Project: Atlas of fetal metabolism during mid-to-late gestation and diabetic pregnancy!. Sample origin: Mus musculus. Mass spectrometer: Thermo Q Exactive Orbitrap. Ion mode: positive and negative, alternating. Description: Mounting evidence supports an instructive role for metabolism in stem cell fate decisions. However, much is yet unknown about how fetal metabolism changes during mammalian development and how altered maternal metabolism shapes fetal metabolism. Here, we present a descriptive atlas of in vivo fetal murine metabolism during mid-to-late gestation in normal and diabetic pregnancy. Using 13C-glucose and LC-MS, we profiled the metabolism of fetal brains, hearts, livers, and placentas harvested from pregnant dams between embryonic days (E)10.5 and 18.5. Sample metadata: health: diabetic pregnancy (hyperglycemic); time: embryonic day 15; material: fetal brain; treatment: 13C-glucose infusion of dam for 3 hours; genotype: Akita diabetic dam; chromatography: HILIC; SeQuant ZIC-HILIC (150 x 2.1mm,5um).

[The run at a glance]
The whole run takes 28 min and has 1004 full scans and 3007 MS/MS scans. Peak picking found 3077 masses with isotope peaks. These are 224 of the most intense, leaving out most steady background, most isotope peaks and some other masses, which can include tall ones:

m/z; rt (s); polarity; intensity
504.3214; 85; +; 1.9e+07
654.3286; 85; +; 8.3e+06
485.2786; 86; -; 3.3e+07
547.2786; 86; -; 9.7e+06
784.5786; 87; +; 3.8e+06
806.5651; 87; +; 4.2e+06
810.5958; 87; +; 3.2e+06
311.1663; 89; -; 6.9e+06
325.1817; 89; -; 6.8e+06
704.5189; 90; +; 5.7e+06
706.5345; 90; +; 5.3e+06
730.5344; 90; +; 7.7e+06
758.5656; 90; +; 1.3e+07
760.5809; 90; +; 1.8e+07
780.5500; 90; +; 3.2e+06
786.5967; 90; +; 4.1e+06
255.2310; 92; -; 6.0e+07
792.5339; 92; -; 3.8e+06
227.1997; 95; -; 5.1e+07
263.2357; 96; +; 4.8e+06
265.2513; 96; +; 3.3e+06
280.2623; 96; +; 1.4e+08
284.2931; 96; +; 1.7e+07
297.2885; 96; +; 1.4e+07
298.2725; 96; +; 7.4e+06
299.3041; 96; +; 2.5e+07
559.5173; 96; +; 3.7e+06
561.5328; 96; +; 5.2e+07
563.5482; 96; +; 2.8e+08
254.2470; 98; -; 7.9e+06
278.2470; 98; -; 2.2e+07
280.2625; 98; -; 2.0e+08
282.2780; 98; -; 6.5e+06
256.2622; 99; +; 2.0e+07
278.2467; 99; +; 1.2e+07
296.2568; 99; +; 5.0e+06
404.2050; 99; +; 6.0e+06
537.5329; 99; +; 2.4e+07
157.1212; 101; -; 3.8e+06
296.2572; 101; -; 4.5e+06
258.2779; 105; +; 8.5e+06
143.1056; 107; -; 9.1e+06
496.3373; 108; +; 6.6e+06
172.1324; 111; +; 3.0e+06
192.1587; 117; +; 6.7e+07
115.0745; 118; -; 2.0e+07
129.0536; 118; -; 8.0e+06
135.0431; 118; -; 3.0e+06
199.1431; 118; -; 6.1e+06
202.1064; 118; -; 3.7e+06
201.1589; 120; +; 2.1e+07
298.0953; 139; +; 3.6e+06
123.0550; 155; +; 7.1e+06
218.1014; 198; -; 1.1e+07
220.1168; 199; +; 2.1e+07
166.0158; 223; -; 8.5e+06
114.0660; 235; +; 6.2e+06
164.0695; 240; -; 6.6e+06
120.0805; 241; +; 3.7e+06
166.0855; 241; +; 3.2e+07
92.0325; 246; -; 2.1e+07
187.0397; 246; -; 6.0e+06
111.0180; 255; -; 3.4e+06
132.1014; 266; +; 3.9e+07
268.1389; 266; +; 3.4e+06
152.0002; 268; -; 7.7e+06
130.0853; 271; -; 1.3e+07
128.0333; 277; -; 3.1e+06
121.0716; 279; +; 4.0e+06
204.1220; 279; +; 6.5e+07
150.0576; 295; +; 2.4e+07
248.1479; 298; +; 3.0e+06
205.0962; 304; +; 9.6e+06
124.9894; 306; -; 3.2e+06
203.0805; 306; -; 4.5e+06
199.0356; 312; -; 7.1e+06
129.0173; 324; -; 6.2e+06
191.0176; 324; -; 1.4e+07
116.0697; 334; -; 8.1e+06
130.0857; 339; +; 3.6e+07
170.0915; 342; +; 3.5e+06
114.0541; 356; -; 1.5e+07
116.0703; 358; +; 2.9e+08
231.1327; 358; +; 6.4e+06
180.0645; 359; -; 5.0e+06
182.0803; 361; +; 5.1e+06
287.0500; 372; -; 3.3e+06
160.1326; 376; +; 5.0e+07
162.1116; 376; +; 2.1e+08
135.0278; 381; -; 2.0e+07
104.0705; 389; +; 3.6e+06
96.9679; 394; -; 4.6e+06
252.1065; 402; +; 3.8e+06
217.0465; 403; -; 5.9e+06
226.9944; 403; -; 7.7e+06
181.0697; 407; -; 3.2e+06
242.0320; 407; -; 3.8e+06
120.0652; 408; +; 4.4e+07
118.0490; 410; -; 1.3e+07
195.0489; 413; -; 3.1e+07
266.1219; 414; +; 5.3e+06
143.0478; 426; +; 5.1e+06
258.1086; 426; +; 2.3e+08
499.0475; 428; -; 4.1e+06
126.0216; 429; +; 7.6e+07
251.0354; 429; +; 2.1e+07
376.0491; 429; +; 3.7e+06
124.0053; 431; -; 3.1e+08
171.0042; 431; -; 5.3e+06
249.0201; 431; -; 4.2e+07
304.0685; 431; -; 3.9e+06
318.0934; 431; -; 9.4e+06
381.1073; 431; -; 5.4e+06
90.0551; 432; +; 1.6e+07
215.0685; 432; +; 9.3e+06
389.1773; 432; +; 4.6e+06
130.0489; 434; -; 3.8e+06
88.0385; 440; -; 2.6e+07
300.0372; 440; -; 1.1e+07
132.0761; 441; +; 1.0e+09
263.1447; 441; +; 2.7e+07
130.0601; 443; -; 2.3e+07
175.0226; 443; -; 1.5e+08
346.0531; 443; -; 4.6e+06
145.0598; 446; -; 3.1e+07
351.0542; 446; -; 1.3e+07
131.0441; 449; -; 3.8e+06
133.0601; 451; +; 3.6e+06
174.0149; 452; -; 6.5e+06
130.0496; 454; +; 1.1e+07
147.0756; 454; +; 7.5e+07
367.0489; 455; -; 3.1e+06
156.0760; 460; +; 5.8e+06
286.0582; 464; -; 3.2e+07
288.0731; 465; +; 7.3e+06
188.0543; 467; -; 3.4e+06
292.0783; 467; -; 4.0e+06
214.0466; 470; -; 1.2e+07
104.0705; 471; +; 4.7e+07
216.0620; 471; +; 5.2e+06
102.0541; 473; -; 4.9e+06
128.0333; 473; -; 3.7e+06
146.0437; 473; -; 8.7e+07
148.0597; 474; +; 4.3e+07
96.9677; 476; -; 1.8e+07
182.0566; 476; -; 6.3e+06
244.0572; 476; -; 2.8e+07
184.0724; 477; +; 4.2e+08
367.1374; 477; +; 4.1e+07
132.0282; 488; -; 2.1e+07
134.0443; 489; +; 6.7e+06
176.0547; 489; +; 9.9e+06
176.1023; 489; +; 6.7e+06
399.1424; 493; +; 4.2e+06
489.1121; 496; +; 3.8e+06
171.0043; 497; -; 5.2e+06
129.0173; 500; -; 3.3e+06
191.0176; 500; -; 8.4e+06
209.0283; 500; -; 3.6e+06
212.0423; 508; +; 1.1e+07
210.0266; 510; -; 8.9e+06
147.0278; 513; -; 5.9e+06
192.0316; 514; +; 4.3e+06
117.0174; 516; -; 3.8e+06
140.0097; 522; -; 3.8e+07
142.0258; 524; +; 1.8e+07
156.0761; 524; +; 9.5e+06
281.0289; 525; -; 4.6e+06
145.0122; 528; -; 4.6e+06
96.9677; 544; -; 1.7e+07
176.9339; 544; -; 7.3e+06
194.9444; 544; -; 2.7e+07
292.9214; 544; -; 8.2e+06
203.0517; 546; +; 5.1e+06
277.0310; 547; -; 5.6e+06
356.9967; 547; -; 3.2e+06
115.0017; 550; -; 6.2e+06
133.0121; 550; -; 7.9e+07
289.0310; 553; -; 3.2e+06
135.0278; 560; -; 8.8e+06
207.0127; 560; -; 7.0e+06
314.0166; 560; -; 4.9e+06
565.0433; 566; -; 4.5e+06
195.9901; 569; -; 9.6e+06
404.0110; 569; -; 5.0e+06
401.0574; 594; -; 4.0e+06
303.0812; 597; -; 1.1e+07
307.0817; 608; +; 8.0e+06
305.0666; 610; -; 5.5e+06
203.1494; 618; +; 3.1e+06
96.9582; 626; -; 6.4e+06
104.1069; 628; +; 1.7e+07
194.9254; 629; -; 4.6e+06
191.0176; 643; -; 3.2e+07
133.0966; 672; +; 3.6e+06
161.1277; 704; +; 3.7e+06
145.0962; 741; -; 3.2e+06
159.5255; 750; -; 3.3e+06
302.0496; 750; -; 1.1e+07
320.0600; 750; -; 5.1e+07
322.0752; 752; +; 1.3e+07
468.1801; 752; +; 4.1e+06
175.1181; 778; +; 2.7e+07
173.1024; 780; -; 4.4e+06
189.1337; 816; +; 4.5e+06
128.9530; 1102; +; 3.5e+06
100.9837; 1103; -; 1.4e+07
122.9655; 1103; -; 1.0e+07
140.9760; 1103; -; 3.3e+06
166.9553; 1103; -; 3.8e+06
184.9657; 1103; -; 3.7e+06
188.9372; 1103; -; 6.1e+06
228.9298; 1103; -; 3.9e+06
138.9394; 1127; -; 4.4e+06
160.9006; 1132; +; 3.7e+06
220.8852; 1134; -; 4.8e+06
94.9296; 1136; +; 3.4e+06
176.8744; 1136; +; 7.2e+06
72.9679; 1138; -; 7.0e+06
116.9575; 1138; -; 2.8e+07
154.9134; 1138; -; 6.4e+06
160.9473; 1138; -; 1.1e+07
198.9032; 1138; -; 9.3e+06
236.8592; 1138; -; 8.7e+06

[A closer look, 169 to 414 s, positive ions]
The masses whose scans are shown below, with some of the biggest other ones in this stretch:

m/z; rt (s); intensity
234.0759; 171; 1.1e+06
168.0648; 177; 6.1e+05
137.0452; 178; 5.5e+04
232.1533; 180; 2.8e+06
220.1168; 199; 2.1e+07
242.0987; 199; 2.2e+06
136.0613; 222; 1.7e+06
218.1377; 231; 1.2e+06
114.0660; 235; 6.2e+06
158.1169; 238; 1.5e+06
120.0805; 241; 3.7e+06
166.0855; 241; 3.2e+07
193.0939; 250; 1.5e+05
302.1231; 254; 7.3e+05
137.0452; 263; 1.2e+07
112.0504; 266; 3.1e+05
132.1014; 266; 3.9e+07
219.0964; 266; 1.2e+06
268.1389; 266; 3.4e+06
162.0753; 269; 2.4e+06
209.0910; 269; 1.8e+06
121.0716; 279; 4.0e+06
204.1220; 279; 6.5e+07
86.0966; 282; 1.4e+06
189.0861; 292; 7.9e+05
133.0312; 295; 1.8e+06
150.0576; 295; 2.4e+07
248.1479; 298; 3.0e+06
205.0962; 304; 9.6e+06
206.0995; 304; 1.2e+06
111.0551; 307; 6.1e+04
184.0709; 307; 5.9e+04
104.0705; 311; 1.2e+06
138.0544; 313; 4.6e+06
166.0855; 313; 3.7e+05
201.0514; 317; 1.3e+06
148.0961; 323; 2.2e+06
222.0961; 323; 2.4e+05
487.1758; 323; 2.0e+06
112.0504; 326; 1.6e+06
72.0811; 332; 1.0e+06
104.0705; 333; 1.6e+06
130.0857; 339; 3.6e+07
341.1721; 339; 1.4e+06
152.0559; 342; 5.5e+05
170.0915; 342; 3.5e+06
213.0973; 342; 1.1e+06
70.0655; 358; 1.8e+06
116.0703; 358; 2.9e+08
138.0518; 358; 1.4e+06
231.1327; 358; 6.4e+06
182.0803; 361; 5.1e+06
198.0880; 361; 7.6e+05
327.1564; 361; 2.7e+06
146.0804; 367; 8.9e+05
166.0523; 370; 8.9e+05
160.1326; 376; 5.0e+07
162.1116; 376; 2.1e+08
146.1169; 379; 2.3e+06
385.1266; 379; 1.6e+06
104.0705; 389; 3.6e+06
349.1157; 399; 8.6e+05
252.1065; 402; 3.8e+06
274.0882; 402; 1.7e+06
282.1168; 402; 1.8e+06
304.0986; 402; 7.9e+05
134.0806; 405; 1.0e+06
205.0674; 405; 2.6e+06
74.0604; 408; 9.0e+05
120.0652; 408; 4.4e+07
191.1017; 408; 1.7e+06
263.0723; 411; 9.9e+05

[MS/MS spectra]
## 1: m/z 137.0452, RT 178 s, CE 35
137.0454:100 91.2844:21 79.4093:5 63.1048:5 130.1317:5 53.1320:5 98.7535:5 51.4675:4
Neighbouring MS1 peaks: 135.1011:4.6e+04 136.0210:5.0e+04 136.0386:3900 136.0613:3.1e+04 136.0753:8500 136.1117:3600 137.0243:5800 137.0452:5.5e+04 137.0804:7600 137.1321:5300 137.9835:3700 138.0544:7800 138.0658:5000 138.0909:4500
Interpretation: The ion is C5H5N4O+. A better scan would help confirm this.

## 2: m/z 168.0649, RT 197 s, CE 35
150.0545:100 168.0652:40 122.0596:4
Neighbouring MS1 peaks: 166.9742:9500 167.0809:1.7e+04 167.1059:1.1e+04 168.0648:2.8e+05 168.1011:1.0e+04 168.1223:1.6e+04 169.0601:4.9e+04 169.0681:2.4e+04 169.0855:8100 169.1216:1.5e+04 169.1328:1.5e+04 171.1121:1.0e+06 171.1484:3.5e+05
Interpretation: [M+H]+ of C8H9NO3; best candidate, uncertain: Pyridoxal, Cc1ncc(CO)c(C=O)c1O.
Peak assignments: 168.0652 = C8H10NO3+ (precursor); 150.0545 = C8H8NO2+ (loss of H2O)
Structure candidates for C8H9NO3 [M+H]+, most likely first: Pyridoxal, Cc1ncc(CO)c(C=O)c1O (52%); other (48%)

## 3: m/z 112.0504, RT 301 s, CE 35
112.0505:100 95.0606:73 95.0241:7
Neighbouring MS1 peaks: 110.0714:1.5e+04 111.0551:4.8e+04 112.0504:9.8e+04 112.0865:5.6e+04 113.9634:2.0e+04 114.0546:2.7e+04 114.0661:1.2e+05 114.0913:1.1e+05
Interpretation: The ion is C4H6N3O+. A better scan would help confirm this.

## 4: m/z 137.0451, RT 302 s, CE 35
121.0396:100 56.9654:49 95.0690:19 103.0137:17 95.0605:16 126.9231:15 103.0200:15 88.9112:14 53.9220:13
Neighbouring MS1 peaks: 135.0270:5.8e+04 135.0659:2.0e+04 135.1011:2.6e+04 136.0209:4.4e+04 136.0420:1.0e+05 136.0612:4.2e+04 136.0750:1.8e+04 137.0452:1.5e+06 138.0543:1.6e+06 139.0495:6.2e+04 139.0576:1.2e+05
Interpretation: Ion formula probably C5H5N4O+. A better scan would help confirm this. Some main peaks are unassigned, so the spectrum may be mixed.

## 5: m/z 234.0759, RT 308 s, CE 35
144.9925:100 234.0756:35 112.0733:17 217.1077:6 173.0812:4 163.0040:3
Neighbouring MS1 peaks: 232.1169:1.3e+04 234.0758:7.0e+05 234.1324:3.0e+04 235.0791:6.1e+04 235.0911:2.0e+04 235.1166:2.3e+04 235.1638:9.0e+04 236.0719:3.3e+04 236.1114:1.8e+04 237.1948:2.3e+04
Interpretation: [M+Na]+ of C7H17NO4S; best candidate, uncertain: C[N+](C)(CCO)CCCS(=O)(=O)[O-]. Likely class: Organic sulfonic acids and derivatives.
Peak assignments: 234.0756 = C7H17NNaO4S+ (precursor); 144.9925 = C3H6NaO3S+ (loss of C4H11NO); 112.0733 = C4H11NNaO+
Structure candidates for C7H17NO4S [M+Na]+, most likely first: C[N+](C)(CCO)CCCS(=O)(=O)[O-] (58%); other (42%)

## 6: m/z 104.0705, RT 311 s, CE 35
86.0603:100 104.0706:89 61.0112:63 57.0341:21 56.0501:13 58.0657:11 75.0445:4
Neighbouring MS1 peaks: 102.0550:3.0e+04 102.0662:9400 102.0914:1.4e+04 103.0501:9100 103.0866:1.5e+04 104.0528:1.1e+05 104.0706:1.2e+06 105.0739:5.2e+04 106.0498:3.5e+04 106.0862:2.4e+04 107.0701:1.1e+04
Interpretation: [M+H]+ of C4H9NO2; best candidate, uncertain: 3-aminoisobutanoic acid, CC(CN)C(=O)O.
Peak assignments: 104.0706 = C4H10NO2+ (precursor); 86.0603 = C4H8NO+ (loss of H2O); 75.0445 = C3H7O2+ (loss of CH3N); 58.0657 = C3H8N+ (loss of CH2O2); 57.0341 = C3H5O+ (loss of CH5NO); 56.0501 = C3H6N+ (loss of CH4O2)
Structure candidates for C4H9NO2 [M+H]+, most likely first: 3-aminoisobutanoic acid, CC(CN)C(=O)O (61%); other (39%)

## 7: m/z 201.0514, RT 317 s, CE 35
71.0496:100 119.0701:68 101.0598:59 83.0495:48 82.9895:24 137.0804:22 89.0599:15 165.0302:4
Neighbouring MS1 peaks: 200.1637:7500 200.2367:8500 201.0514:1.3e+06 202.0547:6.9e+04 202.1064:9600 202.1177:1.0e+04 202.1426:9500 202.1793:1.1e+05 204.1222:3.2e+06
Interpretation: Likely OCC(CO)(CO)COP(O)O (C5H13O6P, [M+H]+).
Peak assignments: 165.0302 = C5H10O4P+ (loss of 2 H2O); 119.0701 = C5H11O3+ (loss of H3O3P); 101.0598 = C5H9O2+; 89.0599 = C4H9O2+; 83.0495 = C5H7O+; 82.9895 = H4O3P+; 71.0496 = C4H7O+
Structure candidates for C5H13O6P [M+H]+, most likely first: OCC(CO)(CO)COP(O)O (72%); other (28%)

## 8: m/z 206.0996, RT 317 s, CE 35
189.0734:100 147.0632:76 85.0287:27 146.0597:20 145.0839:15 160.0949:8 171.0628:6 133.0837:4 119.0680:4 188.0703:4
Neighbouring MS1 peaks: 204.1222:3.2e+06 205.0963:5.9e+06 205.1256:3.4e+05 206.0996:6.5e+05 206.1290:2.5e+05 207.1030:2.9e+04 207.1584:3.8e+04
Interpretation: Reads as magnesium adduct ion (MgC8H17NO2Na+).

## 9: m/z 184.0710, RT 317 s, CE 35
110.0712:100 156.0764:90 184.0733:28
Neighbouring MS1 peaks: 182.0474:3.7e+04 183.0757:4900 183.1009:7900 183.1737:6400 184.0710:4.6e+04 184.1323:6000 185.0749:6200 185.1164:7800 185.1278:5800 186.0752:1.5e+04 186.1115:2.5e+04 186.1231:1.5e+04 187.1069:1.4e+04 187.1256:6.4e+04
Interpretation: Likely 2-formamido-3-(1H-imidazol-5-yl)propanoic acid, O=CNC(Cc1cnc[nH]1)C(=O)O (C7H9N3O3, [M+H]+). Likely class: Carboxylic acids and derivatives.
Peak assignments: 184.0733 = C7H10N3O3+ (precursor); 156.0764 = C6H10N3O2+ (loss of CO); 110.0712 = C5H8N3+ histidine immonium
Structure candidates for C7H9N3O3 [M+H]+, most likely first: 2-formamido-3-(1H-imidazol-5-yl)propanoic acid, O=CNC(Cc1cnc[nH]1)C(=O)O (72%); other (28%)

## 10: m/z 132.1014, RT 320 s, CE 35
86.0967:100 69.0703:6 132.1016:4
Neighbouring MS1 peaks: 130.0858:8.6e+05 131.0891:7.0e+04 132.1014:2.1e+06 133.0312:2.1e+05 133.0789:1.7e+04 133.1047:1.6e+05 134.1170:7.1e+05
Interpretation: Likely formula C6H13NO2 ([M+H]+, ion C6H14NO2+). Likely class: Carboxylic acids and derivatives.
Peak assignments: 132.1016 = C6H14NO2+ (precursor); 86.0967 = C5H12N+ (loss of CH2O2); 69.0703 = C5H9+ (loss of CH5NO2)

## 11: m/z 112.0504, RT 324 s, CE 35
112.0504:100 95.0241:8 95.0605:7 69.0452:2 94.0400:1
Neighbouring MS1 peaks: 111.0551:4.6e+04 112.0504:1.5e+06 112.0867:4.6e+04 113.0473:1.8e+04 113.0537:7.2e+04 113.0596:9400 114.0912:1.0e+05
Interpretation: Likely Cytosine, N=c1ccnc(O)[nH]1 (C4H5N3O, [M+H]+). Likely class: Diazines.
Peak assignments: 112.0504 = C4H6N3O+ (precursor); 95.0241 = C4H3N2O+ (loss of NH3); 94.0400 = C4H4N3+ (loss of H2O); 69.0452 = C3H5N2+ (loss of HNCO)
Structure candidates for C4H5N3O [M+H]+, most likely first: Cytosine, N=c1ccnc(O)[nH]1 (78%); other (22%)

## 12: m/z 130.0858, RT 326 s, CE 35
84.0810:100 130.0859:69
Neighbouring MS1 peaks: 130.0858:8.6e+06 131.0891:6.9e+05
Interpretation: Likely formula C6H11NO2 ([M+H]+, ion C6H12NO2+).
Peak assignments: 130.0859 = C6H12NO2+ (precursor); 84.0810 = C5H10N+ (loss of CH2O2)
Structure candidates for C6H11NO2 [M+H]+, most likely first: Pipecolic acid, O=C(O)C1CCCCN1 (11%); cycloleucine, NC1(C(=O)O)CCCC1 (4%); other (85%)

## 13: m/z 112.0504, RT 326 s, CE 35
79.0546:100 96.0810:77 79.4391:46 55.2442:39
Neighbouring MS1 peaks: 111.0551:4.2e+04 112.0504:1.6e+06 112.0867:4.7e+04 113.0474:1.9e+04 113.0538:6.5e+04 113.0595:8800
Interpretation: The ion is C4H6N3O+. A better scan would help confirm this. Some main peaks are unassigned, so the spectrum may be mixed.

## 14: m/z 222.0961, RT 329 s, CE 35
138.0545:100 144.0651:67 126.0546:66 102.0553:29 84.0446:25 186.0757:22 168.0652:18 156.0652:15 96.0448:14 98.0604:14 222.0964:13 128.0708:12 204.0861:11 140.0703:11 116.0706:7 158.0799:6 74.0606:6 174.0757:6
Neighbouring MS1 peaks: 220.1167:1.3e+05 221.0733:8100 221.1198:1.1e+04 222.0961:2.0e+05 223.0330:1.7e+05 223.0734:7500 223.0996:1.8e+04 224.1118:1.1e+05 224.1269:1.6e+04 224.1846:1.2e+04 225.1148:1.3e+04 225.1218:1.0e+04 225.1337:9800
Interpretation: Likely formula C8H15NO6 ([M+H]+, ion C8H16NO6+).
Peak assignments: 222.0964 = C8H16NO6+ (precursor); 204.0861 = C8H14NO5+ (loss of H2O); 186.0757 = C8H12NO4+ (loss of 2 H2O); 174.0757 = C7H12NO4+ (loss of CH4O2); 168.0652 = C8H10NO3+ (loss of 3 H2O); 156.0652 = C7H10NO3+; 144.0651 = C6H10NO3+ (loss of C2H6O3); 140.0703 = C7H10NO2+; 138.0545 = C7H8NO2+; 128.0708 = C6H10NO2+ (loss of C2H6O4); 126.0546 = C6H8NO2+; 116.0706 = C5H10NO2+; 102.0553 = C4H8NO2+; 98.0604 = C5H8NO+; 96.0448 = C5H6NO+; 84.0446 = C4H6NO+; 74.0606 = C3H8NO+
Structure candidates for C8H15NO6 [M+H]+, most likely first: CN(C=O)C1C(O)OC(CO)C(O)C1O (18%); O=CCNC1C(O)OC(CO)C(O)C1O (4%); CC(O)C(NC(C(=O)O)C(C)O)C(=O)O (in silico) (3%); other (75%)

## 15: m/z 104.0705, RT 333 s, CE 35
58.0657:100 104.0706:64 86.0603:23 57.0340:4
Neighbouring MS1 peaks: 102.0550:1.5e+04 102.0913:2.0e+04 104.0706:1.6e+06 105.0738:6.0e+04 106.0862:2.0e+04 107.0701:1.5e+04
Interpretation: Likely 3-aminoisobutanoic acid, CC(CN)C(=O)O (C4H9NO2, [M+H]+).
Peak assignments: 104.0706 = C4H10NO2+ (precursor); 86.0603 = C4H8NO+ (loss of H2O); 58.0657 = C3H8N+ (loss of CH2O2); 57.0340 = C3H5O+ (loss of CH5NO)
Structure candidates for C4H9NO2 [M+H]+, most likely first: 3-aminoisobutanoic acid, CC(CN)C(=O)O (70%); other (30%)

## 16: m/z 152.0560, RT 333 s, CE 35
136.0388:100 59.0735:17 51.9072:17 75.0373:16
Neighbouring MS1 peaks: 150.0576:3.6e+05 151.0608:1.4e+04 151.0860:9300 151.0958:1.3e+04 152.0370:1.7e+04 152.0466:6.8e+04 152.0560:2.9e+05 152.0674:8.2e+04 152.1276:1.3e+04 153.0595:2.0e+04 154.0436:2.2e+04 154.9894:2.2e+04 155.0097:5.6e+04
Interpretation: Ion formula probably C5H6N5O+. A better scan would help confirm this.
Peak assignments: 136.0388 = C5H4N4O+•

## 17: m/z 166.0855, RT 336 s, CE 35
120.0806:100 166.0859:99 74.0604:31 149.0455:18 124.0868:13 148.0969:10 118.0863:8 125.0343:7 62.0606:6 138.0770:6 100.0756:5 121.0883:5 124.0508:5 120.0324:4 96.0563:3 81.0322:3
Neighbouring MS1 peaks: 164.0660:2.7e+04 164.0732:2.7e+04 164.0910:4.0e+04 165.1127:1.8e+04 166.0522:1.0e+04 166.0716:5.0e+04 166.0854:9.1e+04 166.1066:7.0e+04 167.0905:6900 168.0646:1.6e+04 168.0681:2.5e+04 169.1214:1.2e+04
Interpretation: Likely formula C9H11NO2 ([M+H]+, ion C9H12NO2+). The spectrum may be mixed.
Peak assignments: 166.0859 = C9H12NO2+ (precursor); 120.0806 = C8H10N+ (loss of CH2O2); 100.0756 = C5H10NO+ (loss of C4H2O); 74.0604 = C3H8NO+ (loss of C6H4O); 62.0606 = C2H8NO+

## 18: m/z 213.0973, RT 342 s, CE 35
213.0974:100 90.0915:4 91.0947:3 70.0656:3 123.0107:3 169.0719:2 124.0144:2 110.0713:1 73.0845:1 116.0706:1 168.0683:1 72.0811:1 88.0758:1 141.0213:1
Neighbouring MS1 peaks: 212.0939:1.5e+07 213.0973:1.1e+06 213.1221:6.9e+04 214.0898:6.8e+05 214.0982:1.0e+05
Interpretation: The ion is C7H18NO4S+. Likely class: Organic sulfonic acids and derivatives. What was isolated is the M+1 isotope of that ion.

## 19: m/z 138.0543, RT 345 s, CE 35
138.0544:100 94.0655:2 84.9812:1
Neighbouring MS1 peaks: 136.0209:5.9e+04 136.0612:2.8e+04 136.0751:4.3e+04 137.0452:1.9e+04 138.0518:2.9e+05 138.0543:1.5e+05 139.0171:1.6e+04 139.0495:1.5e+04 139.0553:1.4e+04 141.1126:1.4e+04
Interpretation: The ion is C7H8NO2+. A better scan would help confirm this.
Peak assignments: 138.0544 = C7H8NO2+ (precursor); 94.0655 = C6H8N+ (loss of CO2)

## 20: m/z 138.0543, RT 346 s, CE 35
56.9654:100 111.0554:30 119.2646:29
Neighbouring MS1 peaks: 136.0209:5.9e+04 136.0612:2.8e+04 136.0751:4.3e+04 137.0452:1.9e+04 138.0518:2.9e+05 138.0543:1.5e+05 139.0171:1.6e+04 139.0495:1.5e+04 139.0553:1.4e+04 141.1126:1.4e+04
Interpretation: The ion is C7H8NO2+. A better scan would help confirm this. Some main peaks are unassigned, so the spectrum may be mixed.

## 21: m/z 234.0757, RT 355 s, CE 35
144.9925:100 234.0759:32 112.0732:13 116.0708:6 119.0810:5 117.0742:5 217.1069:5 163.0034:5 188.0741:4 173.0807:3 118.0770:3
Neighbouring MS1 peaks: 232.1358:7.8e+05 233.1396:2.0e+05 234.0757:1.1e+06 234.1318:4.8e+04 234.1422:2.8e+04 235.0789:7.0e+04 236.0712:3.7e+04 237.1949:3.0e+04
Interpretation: Likely formula C7H17NO4S ([M+Na]+, ion C7H17NNaO4S+). Likely class: Organic sulfonic acids and derivatives.
Peak assignments: 234.0759 = C7H17NNaO4S+ (precursor); 163.0034 = C3H8NaO4S+ (loss of C4H9N); 144.9925 = C3H6NaO3S+ (loss of C4H11NO); 116.0708 = C5H10NO2+; 112.0732 = C4H11NNaO+
Structure candidates for C7H17NO4S [M+Na]+, most likely first: C[N+](C)(CCO)CCCS(=O)(=O)[O-] (37%); CCN(CCO)CCCS(=O)(=O)O (in silico) (3%); other (60%)

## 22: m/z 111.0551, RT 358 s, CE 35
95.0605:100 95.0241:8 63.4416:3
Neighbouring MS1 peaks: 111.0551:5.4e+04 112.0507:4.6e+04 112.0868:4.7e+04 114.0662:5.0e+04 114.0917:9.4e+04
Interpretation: Ion formula probably C5H7N2O+.

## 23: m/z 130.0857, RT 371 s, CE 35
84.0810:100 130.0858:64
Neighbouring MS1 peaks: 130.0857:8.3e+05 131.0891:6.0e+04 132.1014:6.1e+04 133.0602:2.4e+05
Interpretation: Likely formula C6H11NO2 ([M+H]+, ion C6H12NO2+).
Peak assignments: 130.0858 = C6H12NO2+ (precursor); 84.0810 = C5H10N+ (loss of CH2O2)
Structure candidates for C6H11NO2 [M+H]+, most likely first: cycloleucine, NC1(C(=O)O)CCCC1 (11%); Pipecolic acid, O=C(O)C1CCCCN1 (3%); other (86%)

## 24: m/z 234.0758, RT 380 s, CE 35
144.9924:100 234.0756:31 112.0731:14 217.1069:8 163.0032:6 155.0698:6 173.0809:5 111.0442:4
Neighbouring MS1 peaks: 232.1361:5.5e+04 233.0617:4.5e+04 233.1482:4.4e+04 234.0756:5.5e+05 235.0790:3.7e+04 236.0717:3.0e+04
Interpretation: [M+Na]+ of C7H17NO4S; best candidate, uncertain: C[N+](C)(CCO)CCCS(=O)(=O)[O-]. Likely class: Organic sulfonic acids and derivatives.
Peak assignments: 234.0756 = C7H17NNaO4S+ (precursor); 163.0032 = C3H8NaO4S+ (loss of C4H9N); 144.9924 = C3H6NaO3S+ (loss of C4H11NO); 112.0731 = C4H11NNaO+
Structure candidates for C7H17NO4S [M+Na]+, most likely first: C[N+](C)(CCO)CCCS(=O)(=O)[O-] (59%); other (41%)

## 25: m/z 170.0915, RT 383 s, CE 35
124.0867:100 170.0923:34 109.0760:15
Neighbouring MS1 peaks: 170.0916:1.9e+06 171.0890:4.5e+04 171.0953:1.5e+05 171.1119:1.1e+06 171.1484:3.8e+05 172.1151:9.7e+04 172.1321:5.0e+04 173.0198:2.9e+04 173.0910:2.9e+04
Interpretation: Likely 1-Methyl-L-histidine, Cn1cnc(CC(N)C(=O)O)c1 (C7H11N3O2, [M+H]+). Likely class: Carboxylic acids and derivatives.
Peak assignments: 170.0923 = C7H12N3O2+ (precursor); 124.0867 = C6H10N3+ (loss of CH2O2); 109.0760 = C6H9N2+ (loss of CH3NO2)
Structure candidates for C7H11N3O2 [M+H]+, most likely first: 1-Methyl-L-histidine, Cn1cnc(CC(N)C(=O)O)c1 (79%); 3-methylhistidine, Cn1cncc1CC(N)C(=O)O (4%); other (17%)

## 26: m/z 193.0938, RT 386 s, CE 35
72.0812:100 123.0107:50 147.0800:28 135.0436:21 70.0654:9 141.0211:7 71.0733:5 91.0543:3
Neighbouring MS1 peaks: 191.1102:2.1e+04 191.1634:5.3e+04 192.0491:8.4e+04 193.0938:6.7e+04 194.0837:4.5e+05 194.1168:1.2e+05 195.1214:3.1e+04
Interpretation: Likely formula C8H14N2O2 ([M+Na]+, ion C8H14N2NaO2+). This ion alone may not settle the call.
Peak assignments: 72.0812 = C4H10N+; 70.0654 = C4H8N+

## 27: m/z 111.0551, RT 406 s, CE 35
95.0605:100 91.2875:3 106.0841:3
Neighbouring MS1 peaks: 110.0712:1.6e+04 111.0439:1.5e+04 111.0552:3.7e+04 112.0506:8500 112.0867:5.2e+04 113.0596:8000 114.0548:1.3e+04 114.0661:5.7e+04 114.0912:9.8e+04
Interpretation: Ion formula probably C5H7N2O+.

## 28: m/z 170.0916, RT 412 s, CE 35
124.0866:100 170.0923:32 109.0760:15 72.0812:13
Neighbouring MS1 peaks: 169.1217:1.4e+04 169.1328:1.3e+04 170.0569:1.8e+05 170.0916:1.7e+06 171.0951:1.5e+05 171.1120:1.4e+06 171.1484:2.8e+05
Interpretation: Likely 1-Methyl-L-histidine, Cn1cnc(CC(N)C(=O)O)c1 (C7H11N3O2, [M+H]+). Likely class: Carboxylic acids and derivatives.
Peak assignments: 170.0923 = C7H12N3O2+ (precursor); 124.0866 = C6H10N3+ (loss of CH2O2); 109.0760 = C6H9N2+ (loss of CH3NO2); 72.0812 = C4H10N+ (loss of C3H2N2O2)
Structure candidates for C7H11N3O2 [M+H]+, most likely first: 1-Methyl-L-histidine, Cn1cnc(CC(N)C(=O)O)c1 (79%); 3-methylhistidine, Cn1cncc1CC(N)C(=O)O (4%); other (17%)

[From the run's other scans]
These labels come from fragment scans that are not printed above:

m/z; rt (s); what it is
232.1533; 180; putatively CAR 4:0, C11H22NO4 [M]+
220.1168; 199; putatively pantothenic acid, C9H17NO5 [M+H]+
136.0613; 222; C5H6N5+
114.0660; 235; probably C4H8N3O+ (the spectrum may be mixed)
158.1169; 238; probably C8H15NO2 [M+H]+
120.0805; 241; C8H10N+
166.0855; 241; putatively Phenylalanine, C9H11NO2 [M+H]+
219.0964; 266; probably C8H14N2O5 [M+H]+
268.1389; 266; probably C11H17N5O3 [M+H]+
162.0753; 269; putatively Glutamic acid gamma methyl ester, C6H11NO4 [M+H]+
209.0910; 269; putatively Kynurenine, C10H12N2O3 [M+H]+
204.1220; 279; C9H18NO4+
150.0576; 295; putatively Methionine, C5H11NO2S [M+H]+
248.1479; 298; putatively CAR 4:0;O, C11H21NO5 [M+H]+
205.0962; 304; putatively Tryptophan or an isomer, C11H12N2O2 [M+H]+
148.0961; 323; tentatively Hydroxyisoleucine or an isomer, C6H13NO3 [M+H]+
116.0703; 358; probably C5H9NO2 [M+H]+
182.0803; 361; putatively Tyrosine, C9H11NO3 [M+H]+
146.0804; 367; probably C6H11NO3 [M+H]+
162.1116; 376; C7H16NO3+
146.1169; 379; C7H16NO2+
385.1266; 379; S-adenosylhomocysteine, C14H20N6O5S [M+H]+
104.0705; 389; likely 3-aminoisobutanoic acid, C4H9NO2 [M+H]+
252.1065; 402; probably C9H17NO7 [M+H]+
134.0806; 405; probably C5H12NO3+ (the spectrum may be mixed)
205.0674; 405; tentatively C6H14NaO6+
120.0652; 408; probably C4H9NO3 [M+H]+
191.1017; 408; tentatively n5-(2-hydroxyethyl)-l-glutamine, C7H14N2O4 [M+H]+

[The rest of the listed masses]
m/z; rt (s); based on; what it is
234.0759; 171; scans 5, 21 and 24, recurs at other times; tentatively C[N+](C)(CCO)CCCS(=O)(=O)[O-], C7H17NO4S [M+Na]+, usually a lab contaminant (perhaps background, or a peak's tail)
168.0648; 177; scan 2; tentatively Pyridoxal, C8H9NO3 [M+H]+
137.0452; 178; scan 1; probably C5H5N4O+
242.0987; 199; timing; probably [M+Na]+ of the molecule that gives 220.1168 (putatively pantothenic acid)
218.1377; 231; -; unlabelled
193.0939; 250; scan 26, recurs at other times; probably C8H14N2O2 [M+Na]+ (perhaps background, or a peak's tail)
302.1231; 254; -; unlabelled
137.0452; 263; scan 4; tentatively C5H5N4O+ (the spectrum may be mixed)
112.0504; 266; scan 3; probably C4H6N3O+
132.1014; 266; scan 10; probably C6H13NO2 [M+H]+
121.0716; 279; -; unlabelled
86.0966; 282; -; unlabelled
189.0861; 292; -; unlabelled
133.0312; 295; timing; probably [M+H-NH3]+ of the molecule that gives 150.0576 (putatively Methionine)
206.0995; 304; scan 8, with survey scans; probably an isotope peak of 205.0962
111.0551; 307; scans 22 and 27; tentatively C5H7N2O+
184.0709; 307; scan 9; likely 2-formamido-3-(1H-imidazol-5-yl)propanoic acid, C7H9N3O3 [M+H]+
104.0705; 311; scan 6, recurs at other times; tentatively 3-aminoisobutanoic acid, C4H9NO2 [M+H]+ (perhaps background, or a peak's tail)
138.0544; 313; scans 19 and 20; probably C7H8NO2+
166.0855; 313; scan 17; probably C9H11NO2 [M+H]+ (the spectrum may be mixed)
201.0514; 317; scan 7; likely OCC(CO)(CO)COP(O)O, C5H13O6P [M+H]+, usually a lab contaminant
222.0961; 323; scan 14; probably C8H15NO6 [M+H]+
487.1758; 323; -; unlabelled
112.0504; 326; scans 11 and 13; likely Cytosine, C4H5N3O [M+H]+
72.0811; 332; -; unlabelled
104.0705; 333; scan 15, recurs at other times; likely 3-aminoisobutanoic acid, C4H9NO2 [M+H]+ (perhaps background, or a peak's tail)
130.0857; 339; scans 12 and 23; probably C6H11NO2 [M+H]+
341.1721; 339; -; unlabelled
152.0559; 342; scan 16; tentatively C5H6N5O+
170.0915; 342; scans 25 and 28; likely 1-Methyl-L-histidine, C7H11N3O2 [M+H]+
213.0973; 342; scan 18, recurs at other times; perhaps an isotope peak of C7H18NO4S+ (perhaps background, or a peak's tail)
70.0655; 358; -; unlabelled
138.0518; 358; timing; probably [M+Na]+ of the molecule that gives 116.0703 (C5H9NO2)
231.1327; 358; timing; probably [2M+H]+ of the molecule that gives 116.0703 (C5H9NO2)
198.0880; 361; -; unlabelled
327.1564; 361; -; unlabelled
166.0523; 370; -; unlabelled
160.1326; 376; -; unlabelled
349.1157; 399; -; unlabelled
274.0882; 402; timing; probably [M+Na]+ of the molecule that gives 252.1065 (C9H17NO7)
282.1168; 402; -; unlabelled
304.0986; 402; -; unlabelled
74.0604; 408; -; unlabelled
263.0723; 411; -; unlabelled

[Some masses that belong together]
- At 199 s, 2 masses probably come from one molecule, putatively pantothenic acid (C9H17NO5): 220.1168 [M+H]+ and 242.0987 [M+Na]+.
- At 295 s, 2 masses probably come from one molecule, putatively Methionine (C5H11NO2S): 150.0576 [M+H]+ and 133.0312 [M+H-NH3]+.
- At 358 s, 3 masses probably come from one molecule, C5H9NO2: 116.0703 [M+H]+, 138.0518 [M+Na]+ and 231.1327 [2M+H]+.
- At 402 s, 2 masses probably come from one molecule, C9H17NO7: 252.1065 [M+H]+ and 274.0882 [M+Na]+.